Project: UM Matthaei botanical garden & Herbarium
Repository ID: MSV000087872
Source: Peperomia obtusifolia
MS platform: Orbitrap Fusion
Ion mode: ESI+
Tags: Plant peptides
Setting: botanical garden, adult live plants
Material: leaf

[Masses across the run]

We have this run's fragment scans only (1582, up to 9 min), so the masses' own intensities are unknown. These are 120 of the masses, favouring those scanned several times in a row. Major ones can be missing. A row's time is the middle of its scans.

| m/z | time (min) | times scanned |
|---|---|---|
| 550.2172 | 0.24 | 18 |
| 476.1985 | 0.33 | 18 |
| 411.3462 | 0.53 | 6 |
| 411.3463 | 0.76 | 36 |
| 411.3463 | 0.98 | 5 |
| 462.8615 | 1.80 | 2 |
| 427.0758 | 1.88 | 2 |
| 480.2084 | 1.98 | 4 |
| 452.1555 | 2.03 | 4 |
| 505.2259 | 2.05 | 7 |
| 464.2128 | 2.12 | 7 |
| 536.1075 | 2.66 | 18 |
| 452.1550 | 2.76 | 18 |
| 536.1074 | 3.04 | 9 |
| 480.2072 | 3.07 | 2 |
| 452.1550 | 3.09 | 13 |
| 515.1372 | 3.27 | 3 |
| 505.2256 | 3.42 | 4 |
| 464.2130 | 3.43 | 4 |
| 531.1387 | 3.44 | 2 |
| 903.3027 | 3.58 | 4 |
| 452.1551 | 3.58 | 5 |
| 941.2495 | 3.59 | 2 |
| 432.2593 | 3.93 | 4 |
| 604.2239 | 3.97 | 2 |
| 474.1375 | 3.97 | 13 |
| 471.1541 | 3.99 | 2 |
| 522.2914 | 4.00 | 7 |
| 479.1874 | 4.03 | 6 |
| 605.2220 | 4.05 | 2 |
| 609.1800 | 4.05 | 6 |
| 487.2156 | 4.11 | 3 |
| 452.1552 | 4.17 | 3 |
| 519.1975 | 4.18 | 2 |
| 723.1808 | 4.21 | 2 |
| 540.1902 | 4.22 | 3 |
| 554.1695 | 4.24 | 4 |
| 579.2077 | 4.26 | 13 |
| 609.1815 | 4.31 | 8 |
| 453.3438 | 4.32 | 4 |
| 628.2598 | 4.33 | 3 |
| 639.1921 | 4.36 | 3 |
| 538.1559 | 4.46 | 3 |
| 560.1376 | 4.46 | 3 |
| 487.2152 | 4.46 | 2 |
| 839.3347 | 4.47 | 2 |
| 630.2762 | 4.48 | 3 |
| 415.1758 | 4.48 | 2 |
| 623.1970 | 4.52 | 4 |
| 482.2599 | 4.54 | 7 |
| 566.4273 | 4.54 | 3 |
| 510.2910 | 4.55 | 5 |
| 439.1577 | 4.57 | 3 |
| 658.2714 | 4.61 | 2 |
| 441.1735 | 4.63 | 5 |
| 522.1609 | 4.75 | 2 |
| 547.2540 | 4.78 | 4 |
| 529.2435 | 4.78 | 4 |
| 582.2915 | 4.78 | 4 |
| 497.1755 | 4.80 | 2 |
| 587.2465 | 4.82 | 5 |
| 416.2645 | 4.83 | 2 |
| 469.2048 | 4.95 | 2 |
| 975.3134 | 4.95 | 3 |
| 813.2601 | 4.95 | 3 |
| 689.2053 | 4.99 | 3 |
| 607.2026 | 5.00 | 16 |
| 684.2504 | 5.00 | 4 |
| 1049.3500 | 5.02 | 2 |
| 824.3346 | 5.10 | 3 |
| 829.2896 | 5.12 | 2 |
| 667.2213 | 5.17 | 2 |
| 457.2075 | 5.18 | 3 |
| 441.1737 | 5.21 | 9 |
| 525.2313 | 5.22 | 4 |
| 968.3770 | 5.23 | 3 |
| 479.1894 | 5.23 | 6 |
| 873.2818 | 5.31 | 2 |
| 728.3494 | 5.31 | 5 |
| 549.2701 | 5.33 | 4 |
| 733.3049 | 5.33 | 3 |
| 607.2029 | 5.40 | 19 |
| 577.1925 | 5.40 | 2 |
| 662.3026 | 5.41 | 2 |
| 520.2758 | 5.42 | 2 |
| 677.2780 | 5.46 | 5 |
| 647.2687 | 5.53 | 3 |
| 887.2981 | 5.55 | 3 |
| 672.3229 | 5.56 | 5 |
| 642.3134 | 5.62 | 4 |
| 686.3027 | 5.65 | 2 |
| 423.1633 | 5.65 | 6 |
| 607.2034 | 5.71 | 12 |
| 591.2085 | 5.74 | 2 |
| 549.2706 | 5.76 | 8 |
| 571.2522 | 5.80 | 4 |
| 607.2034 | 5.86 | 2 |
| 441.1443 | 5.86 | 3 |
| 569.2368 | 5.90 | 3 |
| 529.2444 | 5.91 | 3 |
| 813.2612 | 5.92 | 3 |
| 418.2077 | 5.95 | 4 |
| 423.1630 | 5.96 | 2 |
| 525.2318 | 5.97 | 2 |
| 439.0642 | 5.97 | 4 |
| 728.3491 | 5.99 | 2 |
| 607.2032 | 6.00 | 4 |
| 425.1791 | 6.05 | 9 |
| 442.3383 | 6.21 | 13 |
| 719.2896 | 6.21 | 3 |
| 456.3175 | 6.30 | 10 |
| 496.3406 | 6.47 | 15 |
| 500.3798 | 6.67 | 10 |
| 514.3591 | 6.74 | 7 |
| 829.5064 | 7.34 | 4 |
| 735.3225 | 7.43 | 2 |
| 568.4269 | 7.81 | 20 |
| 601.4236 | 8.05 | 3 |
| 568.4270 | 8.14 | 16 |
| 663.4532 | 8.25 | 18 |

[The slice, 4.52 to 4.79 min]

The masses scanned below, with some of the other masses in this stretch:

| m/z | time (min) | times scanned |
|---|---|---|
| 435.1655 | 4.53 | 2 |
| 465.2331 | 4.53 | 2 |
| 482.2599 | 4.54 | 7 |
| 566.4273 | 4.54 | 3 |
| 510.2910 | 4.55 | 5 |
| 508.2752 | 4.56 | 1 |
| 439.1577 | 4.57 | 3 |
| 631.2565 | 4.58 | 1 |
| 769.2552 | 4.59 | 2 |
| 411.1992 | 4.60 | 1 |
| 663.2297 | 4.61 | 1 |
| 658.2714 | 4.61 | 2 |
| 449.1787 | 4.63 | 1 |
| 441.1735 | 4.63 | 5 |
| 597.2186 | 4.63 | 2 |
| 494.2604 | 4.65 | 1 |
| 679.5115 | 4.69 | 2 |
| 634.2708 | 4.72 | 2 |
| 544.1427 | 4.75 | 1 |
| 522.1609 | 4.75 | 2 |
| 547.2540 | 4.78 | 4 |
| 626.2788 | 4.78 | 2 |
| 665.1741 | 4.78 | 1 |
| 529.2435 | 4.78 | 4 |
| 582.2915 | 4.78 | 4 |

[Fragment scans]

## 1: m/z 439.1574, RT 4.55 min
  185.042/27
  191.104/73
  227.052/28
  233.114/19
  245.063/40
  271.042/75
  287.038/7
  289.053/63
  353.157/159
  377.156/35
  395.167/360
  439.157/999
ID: Likely formula C19H28O10 ([M+Na]+, ion C19H28NaO10+).
Peak formulas, by exact mass:
- m/z 185.042 C6H10NaO5+
- m/z 191.104 C10H16NaO2+
- m/z 227.052 C8H12NaO6+
- m/z 233.114 C12H18NaO3+
- m/z 245.063 C8H14NaO7+
- m/z 271.042 C9H12NaO8+
- m/z 289.053 C9H14NaO9+
- m/z 353.157 C16H26NaO7+ loss of C3H2O3
- m/z 377.156 C18H26NaO7+ loss of CH2O3
- m/z 395.167 C18H28NaO8+ loss of CO2
- m/z 439.157 precursor

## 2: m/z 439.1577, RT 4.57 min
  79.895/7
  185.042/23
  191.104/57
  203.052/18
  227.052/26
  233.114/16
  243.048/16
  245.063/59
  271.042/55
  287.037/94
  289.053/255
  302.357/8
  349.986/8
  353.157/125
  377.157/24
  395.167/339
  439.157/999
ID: Likely formula C19H28O10 ([M+Na]+, ion C19H28NaO10+).
Peak formulas, by exact mass:
- m/z 185.042 C6H10NaO5+
- m/z 191.104 C10H16NaO2+
- m/z 203.052 C6H12NaO6+
- m/z 227.052 C8H12NaO6+
- m/z 233.114 C12H18NaO3+
- m/z 243.048 C8H12NaO7+
- m/z 245.063 C8H14NaO7+
- m/z 271.042 C9H12NaO8+
- m/z 287.037 C9H12NaO9+
- m/z 289.053 C9H14NaO9+
- m/z 353.157 C16H26NaO7+ loss of C3H2O3
- m/z 377.157 C18H26NaO7+ loss of CH2O3
- m/z 395.167 C18H28NaO8+ loss of CO2
- m/z 439.157 precursor

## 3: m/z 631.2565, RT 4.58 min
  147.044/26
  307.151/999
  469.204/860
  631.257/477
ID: Ion formula probably C27H44NaO15+.
Peak formulas, by exact mass:
- m/z 307.151 C15H24NaO5+
- m/z 469.204 C21H34NaO10+
- m/z 631.257 precursor

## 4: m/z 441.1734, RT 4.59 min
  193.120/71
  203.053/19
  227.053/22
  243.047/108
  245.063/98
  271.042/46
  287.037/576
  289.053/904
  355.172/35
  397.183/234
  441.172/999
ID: Likely formula C19H30O10 ([M+Na]+, ion C19H30NaO10+).
Peak formulas, by exact mass:
- m/z 193.120 C10H18NaO2+
- m/z 243.047 C8H12NaO7+
- m/z 245.063 C8H14NaO7+
- m/z 271.042 C9H12NaO8+
- m/z 287.037 C9H12NaO9+
- m/z 289.053 C9H14NaO9+
- m/z 397.183 C18H30NaO8+ loss of CO2
- m/z 441.172 precursor

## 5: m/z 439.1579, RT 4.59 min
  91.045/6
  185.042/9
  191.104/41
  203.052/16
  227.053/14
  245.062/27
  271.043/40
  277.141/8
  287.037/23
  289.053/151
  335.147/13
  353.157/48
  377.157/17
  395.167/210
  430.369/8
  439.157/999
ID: Likely formula C19H28O10 ([M+Na]+, ion C19H28NaO10+).
Peak formulas, by exact mass:
- m/z 185.042 C6H10NaO5+
- m/z 191.104 C10H16NaO2+
- m/z 203.052 C6H12NaO6+
- m/z 227.053 C8H12NaO6+
- m/z 245.062 C8H14NaO7+
- m/z 271.043 C9H12NaO8+
- m/z 277.141 C14H22NaO4+
- m/z 287.037 C9H12NaO9+
- m/z 289.053 C9H14NaO9+
- m/z 353.157 C16H26NaO7+ loss of C3H2O3
- m/z 377.157 C18H26NaO7+ loss of CH2O3
- m/z 395.167 C18H28NaO8+ loss of CO2
- m/z 439.157 precursor

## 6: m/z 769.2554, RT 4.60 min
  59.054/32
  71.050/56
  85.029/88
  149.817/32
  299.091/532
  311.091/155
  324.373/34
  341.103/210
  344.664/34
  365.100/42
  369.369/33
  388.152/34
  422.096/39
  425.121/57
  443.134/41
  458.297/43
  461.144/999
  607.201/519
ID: Likely formula C35H44O19 ([M+H]+, ion C35H45O19+). Likely class: Flavonoids.
Peak formulas, by exact mass:
- m/z 71.050 C4H7O+
- m/z 85.029 C4H5O2+
- m/z 299.091 C17H15O5+
- m/z 311.091 C18H15O5+
- m/z 341.103 C19H17O6+
- m/z 425.121 C23H21O8+
- m/z 443.134 C23H23O9+
- m/z 461.144 C23H25O10+
- m/z 607.201 C29H35O14+

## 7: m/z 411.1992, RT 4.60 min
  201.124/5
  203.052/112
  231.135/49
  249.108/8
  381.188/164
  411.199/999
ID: Likely formula C19H32O8 ([M+Na]+, ion C19H32NaO8+).
Chance of each structure for C19H32O8 [M+Na]+:
- Rehmaionoside C, CC(=O)C=CC1(O)C(C)(C)CCCC1(C)OC1OC(CO)C(O)C(O)C1O (23%)
- CC(=O)CCC1=C(C)C(OC2OC(CO)C(O)C(O)C2O)C(O)CC1(C)C (6%)
- Icariside B8, CC(=O)CCC1=C(C)C(O)C(OC2OC(CO)C(O)C(O)C2O)CC1(C)C (5%)
- none of these (66%)
Peak formulas, by exact mass:
- m/z 203.052 C6H12NaO6+
- m/z 231.135 C13H20NaO2+
- m/z 381.188 C18H30NaO7+ loss of CH2O
- m/z 411.199 precursor

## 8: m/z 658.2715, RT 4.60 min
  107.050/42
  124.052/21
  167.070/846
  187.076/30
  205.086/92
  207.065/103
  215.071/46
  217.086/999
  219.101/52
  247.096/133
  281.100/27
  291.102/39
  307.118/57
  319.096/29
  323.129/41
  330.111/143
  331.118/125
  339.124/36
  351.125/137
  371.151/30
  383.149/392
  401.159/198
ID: Likely formula C30H40O15 ([M+NH4]+, ion C30H44NO15+). Likely class: Lignan glycosides.
Peak formulas, by exact mass:
- m/z 107.050 C7H7O+
- m/z 167.070 C9H11O3+
- m/z 205.086 C12H13O3+
- m/z 207.065 C11H11O4+
- m/z 215.071 C13H11O3+
- m/z 217.086 C13H13O3+
- m/z 219.101 C13H15O3+
- m/z 247.096 C14H15O4+
- m/z 307.118 C16H19O6+
- m/z 323.129 C20H19O4+
- m/z 330.111 C18H18O6+•
- m/z 331.118 C18H19O6+
- m/z 351.125 C24H17NO2+•
- m/z 401.159 C22H25O7+

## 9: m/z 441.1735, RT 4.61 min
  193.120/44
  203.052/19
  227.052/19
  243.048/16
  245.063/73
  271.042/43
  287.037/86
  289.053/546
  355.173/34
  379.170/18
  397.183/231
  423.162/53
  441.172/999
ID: Likely formula C19H30O10 ([M+Na]+, ion C19H30NaO10+).
Chance of each structure for C19H30O10 [M+Na]+:
- CC(C)C1=CC(OC2OC(COC(=O)CC(=O)O)C(O)C(O)C2O)C(C)(O)CC1 (17%)
- C=CC(C)(O)CCC=C(C)COC1OC(COC(=O)CC(=O)O)C(O)C(O)C1O (in silico) (5%)
- none of these (78%)
Peak formulas, by exact mass:
- m/z 193.120 C10H18NaO2+
- m/z 245.063 C8H14NaO7+
- m/z 271.042 C9H12NaO8+
- m/z 287.037 C9H12NaO9+
- m/z 289.053 C9H14NaO9+
- m/z 355.173 C16H28NaO7+ loss of C3H2O3
- m/z 397.183 C18H30NaO8+ loss of CO2
- m/z 423.162 C19H28NaO9+ loss of H2O
- m/z 441.172 precursor

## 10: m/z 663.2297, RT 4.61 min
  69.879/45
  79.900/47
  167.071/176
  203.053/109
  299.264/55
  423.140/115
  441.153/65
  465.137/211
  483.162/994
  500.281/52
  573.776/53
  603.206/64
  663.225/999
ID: Ion formula probably C30H40NaO15+. This scan alone may not settle the call.
Chance of each structure for C30H40O15 [M+Na]+:
- COc1cc(C2OCC3C(c4cc(OC)c(OC)c(OC)c4OC4OC(CO)C(O)C(O)C4O)OCC23)c(O)c(OC)c1OC (9%)
- COc1c(O)cc(C2OCC3C(c4cc(OC5OC(CO)C(O)C(O)C5O)c(OC)c(OC)c4OC)OCC23)c(OC)c1OC (3%)
- none of these (88%)
Peak formulas, by exact mass:
- m/z 167.071 C9H11O3+
- m/z 203.053 C6H12NaO6+
- m/z 423.140 C22H24NaO7+
- m/z 483.162 C24H28NaO9+
- m/z 603.206 C28H36NaO13+ loss of C2H4O2
- m/z 663.225 precursor

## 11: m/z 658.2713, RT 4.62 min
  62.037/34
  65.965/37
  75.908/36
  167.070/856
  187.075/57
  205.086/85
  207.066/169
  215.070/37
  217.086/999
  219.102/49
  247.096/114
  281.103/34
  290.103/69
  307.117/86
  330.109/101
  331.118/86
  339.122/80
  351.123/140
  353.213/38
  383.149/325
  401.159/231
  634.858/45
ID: Likely formula C30H40O15 ([M+NH4]+, ion C30H44NO15+). Likely class: Lignan glycosides.
Peak formulas, by exact mass:
- m/z 167.070 C9H11O3+
- m/z 187.075 C12H11O2+
- m/z 205.086 C12H13O3+
- m/z 207.066 C11H11O4+
- m/z 217.086 C13H13O3+
- m/z 219.102 C13H15O3+
- m/z 247.096 C14H15O4+
- m/z 290.103 C15H16NO5+
- m/z 307.117 C16H19O6+
- m/z 330.109 C18H18O6+•
- m/z 331.118 C18H19O6+
- m/z 339.122 C20H19O5+
- m/z 351.123 C21H19O5+
- m/z 401.159 C22H25O7+

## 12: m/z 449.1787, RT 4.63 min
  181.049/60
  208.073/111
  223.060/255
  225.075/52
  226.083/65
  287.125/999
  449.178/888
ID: Ion formula probably C21H30NaO9+. This scan alone may not settle the call.
Peak formulas, by exact mass:
- m/z 181.049 C9H9O4+
- m/z 208.073 C11H12O4+•
- m/z 223.060 C11H11O5+
- m/z 225.075 C11H13O5+
- m/z 287.125 C15H20NaO4+
- m/z 449.178 precursor

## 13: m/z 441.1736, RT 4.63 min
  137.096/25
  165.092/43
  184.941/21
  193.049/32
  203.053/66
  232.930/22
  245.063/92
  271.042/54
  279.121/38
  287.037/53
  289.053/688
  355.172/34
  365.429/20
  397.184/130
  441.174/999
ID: Likely formula C19H30O10 ([M+Na]+, ion C19H30NaO10+).
Chance of each structure for C19H30O10 [M+Na]+:
- CC(C)C1=CC(OC2OC(COC(=O)CC(=O)O)C(O)C(O)C2O)C(C)(O)CC1 (13%)
- C=CC(C)(CCC=C(C)CO)OC1OC(COC(=O)CC(=O)O)C(O)C(O)C1O (in silico) (3%)
- none of these (84%)
Peak formulas, by exact mass:
- m/z 165.092 C10H13O2+
- m/z 193.049 C10H9O4+
- m/z 203.053 C6H12NaO6+
- m/z 245.063 C8H14NaO7+
- m/z 271.042 C9H12NaO8+
- m/z 279.121 C13H20NaO5+
- m/z 287.037 C9H12NaO9+
- m/z 289.053 C9H14NaO9+
- m/z 355.172 C16H28NaO7+ loss of C3H2O3
- m/z 397.184 C18H30NaO8+ loss of CO2
- m/z 441.174 precursor

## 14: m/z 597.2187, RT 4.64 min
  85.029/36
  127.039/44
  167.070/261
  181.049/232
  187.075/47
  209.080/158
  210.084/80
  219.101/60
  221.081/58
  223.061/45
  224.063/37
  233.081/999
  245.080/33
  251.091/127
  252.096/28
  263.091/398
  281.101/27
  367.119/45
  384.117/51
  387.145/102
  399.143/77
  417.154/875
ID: Tentatively COc1cc(C(=O)C2COC(c3cc(OC)c(OC4OC(CO)C(O)C(O)C4O)c(OC)c3)C2CO)cc(OC)c1O or a related isomer (C28H36O14, [M+H]+). Likely class: Lignan glycosides.
Peak formulas, by exact mass:
- m/z 127.039 C6H7O3+
- m/z 167.070 C9H11O3+
- m/z 181.049 C9H9O4+
- m/z 187.075 C12H11O2+
- m/z 209.080 C11H13O4+
- m/z 219.101 C13H15O3+
- m/z 221.081 C12H13O4+
- m/z 223.061 C11H11O5+
- m/z 233.081 C13H13O4+
- m/z 251.091 C13H15O5+
- m/z 263.091 C14H15O5+
- m/z 387.145 C21H23O7+
- m/z 399.143 C22H23O7+
- m/z 417.154 C22H25O8+

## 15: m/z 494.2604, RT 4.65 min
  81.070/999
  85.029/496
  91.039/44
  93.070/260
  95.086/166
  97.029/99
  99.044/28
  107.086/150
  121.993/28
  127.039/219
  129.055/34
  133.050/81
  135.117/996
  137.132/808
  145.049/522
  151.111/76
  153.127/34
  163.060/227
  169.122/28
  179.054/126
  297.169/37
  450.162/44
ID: Likely formula C22H36O11 ([M+NH4]+, ion C22H40NO11+).
Peak formulas, by exact mass:
- m/z 81.070 C6H9+
- m/z 85.029 C4H5O2+
- m/z 91.039 C3H7O3+
- m/z 93.070 C7H9+
- m/z 95.086 C7H11+
- m/z 97.029 C5H5O2+
- m/z 107.086 C8H11+
- m/z 127.039 C6H7O3+
- m/z 133.050 C5H9O4+
- m/z 135.117 C10H15+
- m/z 137.132 C10H17+
- m/z 145.049 C6H9O4+
- m/z 151.111 C10H15O+
- m/z 163.060 C6H11O5+
- m/z 179.054 C6H11O6+

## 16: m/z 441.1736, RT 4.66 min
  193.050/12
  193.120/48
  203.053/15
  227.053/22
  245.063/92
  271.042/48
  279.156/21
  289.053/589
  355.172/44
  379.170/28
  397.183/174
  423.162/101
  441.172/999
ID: Likely formula C19H30O10 ([M+Na]+, ion C19H30NaO10+).
Chance of each structure for C19H30O10 [M+Na]+:
- CC(C)C1=CC(OC2OC(COC(=O)CC(=O)O)C(O)C(O)C2O)C(C)(O)CC1 (17%)
- C=CC(C)(O)CCC=C(C)COC1OC(COC(=O)CC(=O)O)C(O)C(O)C1O (in silico) (5%)
- none of these (78%)
Peak formulas, by exact mass:
- m/z 193.120 C10H18NaO2+
- m/z 245.063 C8H14NaO7+
- m/z 271.042 C9H12NaO8+
- m/z 289.053 C9H14NaO9+
- m/z 355.172 C16H28NaO7+ loss of C3H2O3
- m/z 397.183 C18H30NaO8+ loss of CO2
- m/z 423.162 C19H28NaO9+ loss of H2O
- m/z 441.172 precursor

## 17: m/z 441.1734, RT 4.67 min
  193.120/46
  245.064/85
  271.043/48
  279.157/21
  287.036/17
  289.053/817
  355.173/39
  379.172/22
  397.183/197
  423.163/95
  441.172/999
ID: Likely formula C19H30O10 ([M+Na]+, ion C19H30NaO10+).
Chance of each structure for C19H30O10 [M+Na]+:
- CC(C)C1=CC(OC2OC(COC(=O)CC(=O)O)C(O)C(O)C2O)C(C)(O)CC1 (17%)
- C=CC(C)(O)CCC=C(C)COC1OC(COC(=O)CC(=O)O)C(O)C(O)C1O (in silico) (5%)
- none of these (78%)
Peak formulas, by exact mass:
- m/z 193.120 C10H18NaO2+
- m/z 245.064 C8H14NaO7+
- m/z 271.043 C9H12NaO8+
- m/z 289.053 C9H14NaO9+
- m/z 355.173 C16H28NaO7+ loss of C3H2O3
- m/z 397.183 C18H30NaO8+ loss of CO2
- m/z 423.163 C19H28NaO9+ loss of H2O
- m/z 441.172 precursor

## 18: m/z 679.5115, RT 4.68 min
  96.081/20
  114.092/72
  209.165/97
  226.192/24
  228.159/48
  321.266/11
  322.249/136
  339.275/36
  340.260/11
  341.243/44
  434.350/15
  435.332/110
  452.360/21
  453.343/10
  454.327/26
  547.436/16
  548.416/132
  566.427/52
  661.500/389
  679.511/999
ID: Ion formula probably C36H67N6O6+. Likely class: Lactams.
Peak formulas, by exact mass:
- m/z 96.081 C6H10N+
- m/z 114.092 C6H12NO+
- m/z 209.165 C12H21N2O+
- m/z 226.192 C12H24N3O+
- m/z 228.159 C12H22NO3+
- m/z 322.249 C18H32N3O2+
- m/z 339.275 C18H35N4O2+
- m/z 435.332 C24H43N4O3+
- m/z 452.360 C24H46N5O3+
- m/z 454.327 C24H44N3O5+
- m/z 548.416 C30H54N5O4+
- m/z 566.427 C30H56N5O5+
- m/z 661.500 C36H65N6O5+ loss of H2O
- m/z 679.511 precursor

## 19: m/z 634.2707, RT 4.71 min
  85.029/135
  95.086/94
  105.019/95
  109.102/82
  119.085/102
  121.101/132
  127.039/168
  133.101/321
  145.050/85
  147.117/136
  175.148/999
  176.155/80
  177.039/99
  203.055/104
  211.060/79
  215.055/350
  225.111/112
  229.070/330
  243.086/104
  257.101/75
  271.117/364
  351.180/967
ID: Likely formula C28H40O15 ([M+NH4]+, ion C28H44NO15+).
Peak formulas, by exact mass:
- m/z 85.029 C4H5O2+
- m/z 95.086 C7H11+
- m/z 105.019 C3H5O4+
- m/z 109.102 C8H13+
- m/z 119.085 C9H11+
- m/z 121.101 C9H13+
- m/z 127.039 C6H7O3+
- m/z 133.101 C10H13+
- m/z 145.050 C6H9O4+
- m/z 147.117 C11H15+
- m/z 175.148 C13H19+
- m/z 177.039 C6H9O6+
- m/z 203.055 C8H11O6+
- m/z 211.060 C10H11O5+
- m/z 215.055 C9H11O6+
- m/z 225.111 C12H17O4+
- m/z 229.070 C10H13O6+
- m/z 243.086 C11H15O6+
- m/z 257.101 C12H17O6+
- m/z 271.117 C13H19O6+
- m/z 351.180 C19H27O6+

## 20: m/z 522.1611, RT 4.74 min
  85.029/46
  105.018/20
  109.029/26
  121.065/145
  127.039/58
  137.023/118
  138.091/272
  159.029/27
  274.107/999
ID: Composition C24H28NO12+; not identified further.
Peak formulas, by exact mass:
- m/z 85.029 C4H5O2+
- m/z 121.065 C8H9O+
- m/z 127.039 C6H7O3+
- m/z 137.023 C7H5O3+
- m/z 138.091 C8H12NO+
- m/z 274.107 C15H16NO4+

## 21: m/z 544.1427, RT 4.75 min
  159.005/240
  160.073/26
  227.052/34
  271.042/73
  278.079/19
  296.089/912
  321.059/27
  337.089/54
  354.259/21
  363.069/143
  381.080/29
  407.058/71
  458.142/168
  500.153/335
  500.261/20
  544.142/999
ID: Ion formula probably C26H26NO12+. This scan alone may not settle the call.
Peak formulas, by exact mass:
- m/z 296.089 C14H16O7+•
- m/z 363.069 C17H15O9+
- m/z 500.153 C25H26NO10+ loss of CO2
- m/z 544.142 precursor

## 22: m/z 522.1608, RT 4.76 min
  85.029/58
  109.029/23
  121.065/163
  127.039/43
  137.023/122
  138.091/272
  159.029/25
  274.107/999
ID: Composition C24H28NO12+; not identified further.
Peak formulas, by exact mass:
- m/z 85.029 C4H5O2+
- m/z 121.065 C8H9O+
- m/z 127.039 C6H7O3+
- m/z 137.023 C7H5O3+
- m/z 138.091 C8H12NO+
- m/z 274.107 C15H16NO4+

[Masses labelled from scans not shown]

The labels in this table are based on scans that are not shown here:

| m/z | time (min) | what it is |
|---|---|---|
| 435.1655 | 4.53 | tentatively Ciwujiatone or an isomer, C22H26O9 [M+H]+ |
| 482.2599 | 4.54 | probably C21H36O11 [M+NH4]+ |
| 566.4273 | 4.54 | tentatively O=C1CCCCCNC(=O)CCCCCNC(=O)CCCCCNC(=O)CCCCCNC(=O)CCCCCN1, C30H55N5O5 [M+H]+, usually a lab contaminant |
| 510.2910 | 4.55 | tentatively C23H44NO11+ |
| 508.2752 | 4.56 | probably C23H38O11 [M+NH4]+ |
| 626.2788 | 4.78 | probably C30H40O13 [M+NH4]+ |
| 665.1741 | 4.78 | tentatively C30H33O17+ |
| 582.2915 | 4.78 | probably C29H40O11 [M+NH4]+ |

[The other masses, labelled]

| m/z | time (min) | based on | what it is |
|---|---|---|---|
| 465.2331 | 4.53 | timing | probably [M+H]+ of the molecule that gives 482.2599 (C21H36O11) |
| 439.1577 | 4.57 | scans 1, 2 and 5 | probably C19H28O10 [M+Na]+ |
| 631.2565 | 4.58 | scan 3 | tentatively C27H44NaO15+ |
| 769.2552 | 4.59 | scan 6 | probably C35H44O19 [M+H]+ |
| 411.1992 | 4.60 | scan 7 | probably C19H32O8 [M+Na]+ |
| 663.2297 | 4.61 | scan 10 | tentatively C30H40NaO15+ |
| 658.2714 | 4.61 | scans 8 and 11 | probably C30H40O15 [M+NH4]+ |
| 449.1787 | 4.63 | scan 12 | tentatively C21H30NaO9+ |
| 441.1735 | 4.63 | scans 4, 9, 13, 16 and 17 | probably C19H30O10 [M+Na]+ |
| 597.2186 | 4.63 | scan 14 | tentatively COc1cc(C(=O)C2COC(c3cc(OC)c(OC4OC(CO)C(O)C(O)C4O)c(OC)c3)C2CO)cc(OC)c1O or an isomer, C28H36O14 [M+H]+ |
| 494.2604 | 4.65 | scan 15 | probably C22H36O11 [M+NH4]+ |
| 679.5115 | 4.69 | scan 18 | tentatively C36H67N6O6+ |
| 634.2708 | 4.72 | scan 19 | probably C28H40O15 [M+NH4]+ |
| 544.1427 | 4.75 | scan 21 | tentatively C26H26NO12+ |
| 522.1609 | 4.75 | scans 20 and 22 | C24H28NO12+ |
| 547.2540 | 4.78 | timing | probably [M+H-H2O]+ of the molecule that gives 582.2915 (C29H40O11) |
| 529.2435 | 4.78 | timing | probably [M+H-2H2O]+ of the molecule that gives 582.2915 (C29H40O11) |

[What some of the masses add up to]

- At 4.54 min, 2 masses probably come from one molecule, C21H36O11: 482.2599 [M+NH4]+ and 465.2331 [M+H]+.
- At 4.78 min, 3 masses probably come from one molecule, C29H40O11: 582.2915 [M+NH4]+, 547.2540 [M+H-H2O]+ and 529.2435 [M+H-2H2O]+.